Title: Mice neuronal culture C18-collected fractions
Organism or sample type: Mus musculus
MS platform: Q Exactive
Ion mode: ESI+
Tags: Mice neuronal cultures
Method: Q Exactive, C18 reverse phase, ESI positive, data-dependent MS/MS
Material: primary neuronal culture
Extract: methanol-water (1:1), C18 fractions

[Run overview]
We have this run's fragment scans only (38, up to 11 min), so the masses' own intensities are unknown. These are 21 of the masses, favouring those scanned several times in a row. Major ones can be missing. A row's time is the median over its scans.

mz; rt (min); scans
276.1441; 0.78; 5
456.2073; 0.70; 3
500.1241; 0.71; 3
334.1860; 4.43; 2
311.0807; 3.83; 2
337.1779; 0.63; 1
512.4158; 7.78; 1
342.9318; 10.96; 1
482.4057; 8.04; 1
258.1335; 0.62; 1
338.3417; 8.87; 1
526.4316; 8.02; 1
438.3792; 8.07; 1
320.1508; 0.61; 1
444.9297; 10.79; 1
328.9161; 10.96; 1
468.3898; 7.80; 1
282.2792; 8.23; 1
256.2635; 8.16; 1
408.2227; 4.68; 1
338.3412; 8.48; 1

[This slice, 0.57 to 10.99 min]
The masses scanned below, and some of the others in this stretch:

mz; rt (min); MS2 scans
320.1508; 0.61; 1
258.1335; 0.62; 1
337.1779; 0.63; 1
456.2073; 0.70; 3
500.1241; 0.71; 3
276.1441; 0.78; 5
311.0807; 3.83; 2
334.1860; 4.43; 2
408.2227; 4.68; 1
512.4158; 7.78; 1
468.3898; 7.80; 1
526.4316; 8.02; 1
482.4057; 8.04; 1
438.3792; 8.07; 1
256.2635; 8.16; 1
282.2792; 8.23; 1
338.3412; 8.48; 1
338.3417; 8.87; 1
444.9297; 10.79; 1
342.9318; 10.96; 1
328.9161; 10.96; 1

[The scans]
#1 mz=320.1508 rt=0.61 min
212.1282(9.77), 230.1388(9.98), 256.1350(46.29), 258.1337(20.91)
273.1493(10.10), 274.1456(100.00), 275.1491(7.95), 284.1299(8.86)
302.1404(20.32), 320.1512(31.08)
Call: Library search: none. No confident formula. Neutral losses: H2O to 302.1404, CH2O2 to 274.1456, CH2O2 + H2O to 256.1350.

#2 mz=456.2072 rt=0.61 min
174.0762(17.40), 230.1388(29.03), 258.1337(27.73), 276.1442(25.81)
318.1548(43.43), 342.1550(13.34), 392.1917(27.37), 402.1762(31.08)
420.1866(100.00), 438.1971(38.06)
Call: Likely formula C18H33NO12 ([M+H]+, ion C18H34NO12+). (p = 0.81).
Chance of each structure for C18H33NO12 [M+H]+: CC(C)CC(NCC1(O)OCC(O)C(OC2OC(CO)C(O)C(O)C2O)C1O)C(=O)O: 0.08; CCC(C)C(C(=O)O)N(CC1(O)OCC(O)C(O)C1O)CC1(O)OCC(O)C(O)C1O (in silico): 0.04; none of these: 0.88
Peaks: 438.1971: C18H32NO11+; 420.1866: C18H30NO10+; 402.1762: C18H28NO9+; 392.1917: C17H30NO9+; 342.1550: C16H24NO7+; 318.1548: C14H24NO7+; 276.1442: C12H22NO6+; 258.1337: C12H20NO5+; 230.1388: C11H20NO4+; 174.0762: C7H12NO4+

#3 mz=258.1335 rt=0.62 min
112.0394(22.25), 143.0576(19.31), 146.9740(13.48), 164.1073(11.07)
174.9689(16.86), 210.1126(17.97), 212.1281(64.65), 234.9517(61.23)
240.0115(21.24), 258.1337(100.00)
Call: Composition C12H20NO5+; not identified further. Another ion of the same compound would help confirm this. (p = 0.95).
Peaks: 258.1337: precursor; 212.1281: C11H18NO3+; 210.1126: C11H16NO3+; 164.1073: C10H14NO+; 112.0394: C5H6NO2+

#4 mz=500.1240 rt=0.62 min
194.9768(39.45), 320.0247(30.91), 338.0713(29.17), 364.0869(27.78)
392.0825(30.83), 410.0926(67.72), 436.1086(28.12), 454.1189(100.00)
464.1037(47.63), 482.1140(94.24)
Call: Likely iron adduct ion: FeC17H34NO10S+. (p = 0.65)

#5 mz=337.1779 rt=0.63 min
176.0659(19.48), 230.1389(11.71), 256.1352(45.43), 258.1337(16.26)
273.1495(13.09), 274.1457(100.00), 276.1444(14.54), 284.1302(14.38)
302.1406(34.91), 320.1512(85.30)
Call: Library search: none. No confident formula. Neutral losses: NH3 to 320.1512, H2O + NH3 to 302.1406.

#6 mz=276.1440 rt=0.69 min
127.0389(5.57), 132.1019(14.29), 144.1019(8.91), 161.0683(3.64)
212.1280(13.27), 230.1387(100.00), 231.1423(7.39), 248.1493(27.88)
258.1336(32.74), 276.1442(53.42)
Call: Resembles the [M+H-H2O]+ spectrum of a known compound (CCC(C)C(NC(=O)C(O)C(O)C(O)C(O)C=O)C(=O)O, m/z 290.1234); the precursor differs by +H2 -O. (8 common, 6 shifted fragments) That gives C12H22NO6+. Treat the relationship as a lead only.
Peaks: 276.1442: precursor; 258.1336: C12H20NO5+; 248.1493: C11H22NO5+; 230.1387: C11H20NO4+; 212.1280: C11H18NO3+; 144.1019: C7H14NO2+; 132.1019: C6H14NO2+

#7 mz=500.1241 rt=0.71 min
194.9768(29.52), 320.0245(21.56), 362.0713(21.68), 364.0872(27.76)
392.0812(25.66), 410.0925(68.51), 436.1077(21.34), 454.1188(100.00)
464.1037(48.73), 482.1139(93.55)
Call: Likely iron adduct ion: FeC17H34NO10S+. (p = 0.65)

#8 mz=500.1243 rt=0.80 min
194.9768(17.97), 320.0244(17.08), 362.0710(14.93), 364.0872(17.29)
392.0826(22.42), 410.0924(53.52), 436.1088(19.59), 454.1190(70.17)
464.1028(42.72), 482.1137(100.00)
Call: Likely iron adduct ion: FeC17H34NO10S+. (p = 0.65)

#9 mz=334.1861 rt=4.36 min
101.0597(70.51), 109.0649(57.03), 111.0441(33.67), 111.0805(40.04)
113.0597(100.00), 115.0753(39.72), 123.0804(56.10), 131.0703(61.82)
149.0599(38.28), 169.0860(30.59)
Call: Likely formula C15H24O7 ([M+NH4]+, ion C15H28NO7+). (p = 0.86).
Peaks: 169.0860: C9H13O3+; 149.0599: C9H9O2+; 131.0703: C6H11O3+; 123.0804: C8H11O+; 115.0753: C6H11O2+; 113.0597: C6H9O2+; 111.0805: C7H11O+; 111.0441: C6H7O2+; 109.0649: C7H9O+; 101.0597: C5H9O2+

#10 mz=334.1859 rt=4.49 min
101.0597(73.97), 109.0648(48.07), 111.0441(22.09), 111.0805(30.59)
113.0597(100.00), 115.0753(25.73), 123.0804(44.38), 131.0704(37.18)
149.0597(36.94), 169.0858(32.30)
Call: Likely formula C15H24O7 ([M+NH4]+, ion C15H28NO7+). (p = 0.87).
Peaks: 169.0858: C9H13O3+; 149.0597: C9H9O2+; 131.0704: C6H11O3+; 123.0804: C8H11O+; 115.0753: C6H11O2+; 113.0597: C6H9O2+; 111.0805: C7H11O+; 111.0441: C6H7O2+; 109.0648: C7H9O+; 101.0597: C5H9O2+

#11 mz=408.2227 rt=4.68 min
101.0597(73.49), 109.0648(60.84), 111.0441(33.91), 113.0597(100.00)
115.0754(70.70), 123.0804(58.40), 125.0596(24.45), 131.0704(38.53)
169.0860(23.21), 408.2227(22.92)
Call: Likely formula C18H30O9 ([M+NH4]+, ion C18H34NO9+). (p = 0.76).
Peaks: 408.2227: precursor; 169.0860: C9H13O3+; 131.0704: C6H11O3+; 125.0596: C7H9O2+; 123.0804: C8H11O+; 115.0754: C6H11O2+; 113.0597: C6H9O2+; 111.0441: C6H7O2+; 109.0648: C7H9O+; 101.0597: C5H9O2+

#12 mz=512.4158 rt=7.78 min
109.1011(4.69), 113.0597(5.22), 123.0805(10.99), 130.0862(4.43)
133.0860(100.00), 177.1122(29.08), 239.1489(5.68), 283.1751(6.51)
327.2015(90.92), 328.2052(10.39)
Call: Likely formula C26H54O8 ([M+NH4]+, ion C26H58NO8+). (p = 0.94).
Chance of each structure for C26H54O8 [M+NH4]+: Dodecylheptaglycol, CCCCCCCCCCCCOCCOCCOCCOCCOCCOCCOCCO: 0.38; CCCCCCCCCCC(C)OCCOCCOCCOCCOCCOCCOCCO (in silico): 0.04; CCCCCCCC(CCCC)OCCOCCOCCOCCOCCOCCOCCO: 0.04; none of these: 0.54
Peaks: 327.2015: C14H31O8+; 283.1751: C12H27O7+; 239.1489: C10H23O6+; 177.1122: C8H17O4+; 133.0860: C6H13O3+; 123.0805: C8H11O+; 113.0597: C6H9O2+; 109.1011: C8H13+

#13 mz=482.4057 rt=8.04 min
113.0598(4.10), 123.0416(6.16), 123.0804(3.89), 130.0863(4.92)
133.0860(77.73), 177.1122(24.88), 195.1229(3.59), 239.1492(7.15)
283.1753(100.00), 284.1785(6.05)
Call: Likely formula C25H52O7 ([M+NH4]+, ion C25H56NO7+). (p = 0.89). Class: Organooxygen compounds.
Chance of each structure for C25H52O7 [M+NH4]+: CCCCCCCCCCCCCOCCOCCOCCOCCOCCOCCO: 0.24; CCCCCCCCCCCC(C)OCCOCCOCCOCCOCCOCCO (in silico): 0.08; none of these: 0.68
Peaks: 283.1753: C12H27O7+; 239.1492: C10H23O6+; 113.0598: C6H9O2+

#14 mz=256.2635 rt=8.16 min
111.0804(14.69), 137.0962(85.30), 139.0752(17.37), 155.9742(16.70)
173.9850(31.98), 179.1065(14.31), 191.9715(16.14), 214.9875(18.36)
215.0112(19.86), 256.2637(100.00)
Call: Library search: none. No confident formula.

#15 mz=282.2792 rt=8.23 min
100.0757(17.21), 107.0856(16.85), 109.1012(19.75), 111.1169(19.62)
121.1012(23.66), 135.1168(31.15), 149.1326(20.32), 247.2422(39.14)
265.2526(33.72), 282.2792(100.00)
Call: A weak lead: FA 18:1 amide, C18H35NO, [M+H]+. (p = 0.52).
Peaks: 282.2792: precursor; 265.2526: C18H33O+; 247.2422: C18H31+; 149.1326: C11H17+; 135.1168: C10H15+; 121.1012: C9H13+; 111.1169: C8H15+; 109.1012: C8H13+; 107.0856: C8H11+; 100.0757: C5H10NO+

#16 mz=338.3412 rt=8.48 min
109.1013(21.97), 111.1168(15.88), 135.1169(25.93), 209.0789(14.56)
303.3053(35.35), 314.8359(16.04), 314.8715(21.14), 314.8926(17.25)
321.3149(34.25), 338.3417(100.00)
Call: Likely the lipid FA 22:1 amide (C22H43NO, [M+H]+). (p = 0.88).
Peaks: 338.3417: precursor; 321.3149: C22H41O+; 303.3053: C22H39+; 135.1169: C10H15+; 111.1168: C8H15+; 109.1013: C8H13+

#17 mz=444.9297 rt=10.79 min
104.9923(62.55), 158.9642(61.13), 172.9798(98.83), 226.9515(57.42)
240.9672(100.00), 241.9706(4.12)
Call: Reads as inorganic or metal-containing ion. (p = 0.80)

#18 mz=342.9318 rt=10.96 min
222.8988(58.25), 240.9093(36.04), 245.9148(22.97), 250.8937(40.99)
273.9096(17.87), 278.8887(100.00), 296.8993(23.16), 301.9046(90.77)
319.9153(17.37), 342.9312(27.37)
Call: Reads as inorganic or metal-containing ion. (p = 0.80)

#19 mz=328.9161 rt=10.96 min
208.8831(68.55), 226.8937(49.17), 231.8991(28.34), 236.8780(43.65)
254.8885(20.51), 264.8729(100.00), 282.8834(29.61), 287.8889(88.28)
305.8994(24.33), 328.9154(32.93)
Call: Reads as inorganic or metal-containing ion. (p = 0.80)

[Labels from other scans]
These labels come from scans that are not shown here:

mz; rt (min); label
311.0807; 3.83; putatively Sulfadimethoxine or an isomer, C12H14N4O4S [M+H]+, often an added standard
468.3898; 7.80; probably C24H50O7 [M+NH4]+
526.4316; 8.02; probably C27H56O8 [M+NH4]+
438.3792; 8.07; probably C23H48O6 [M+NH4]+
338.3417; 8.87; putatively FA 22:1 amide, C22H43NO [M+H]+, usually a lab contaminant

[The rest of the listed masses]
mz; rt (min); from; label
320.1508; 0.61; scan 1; unknown
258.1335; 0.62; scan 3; probably C12H20NO5+
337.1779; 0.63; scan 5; unknown
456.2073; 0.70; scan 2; probably C18H33NO12 [M+H]+
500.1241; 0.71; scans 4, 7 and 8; probably an iron adduct ion
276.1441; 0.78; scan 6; C12H22NO6+
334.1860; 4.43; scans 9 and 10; probably C15H24O7 [M+NH4]+
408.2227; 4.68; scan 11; probably C18H30O9 [M+NH4]+
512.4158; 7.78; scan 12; probably C26H54O8 [M+NH4]+
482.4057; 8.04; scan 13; probably C25H52O7 [M+NH4]+
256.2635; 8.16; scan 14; unknown
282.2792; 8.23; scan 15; tentatively FA 18:1 amide, C18H35NO [M+H]+, usually a lab contaminant
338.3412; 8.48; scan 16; likely FA 22:1 amide, C22H43NO [M+H]+, usually a lab contaminant
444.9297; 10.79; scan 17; probably an inorganic or metal-containing ion
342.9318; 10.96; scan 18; probably an inorganic or metal-containing ion
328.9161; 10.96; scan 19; probably an inorganic or metal-containing ion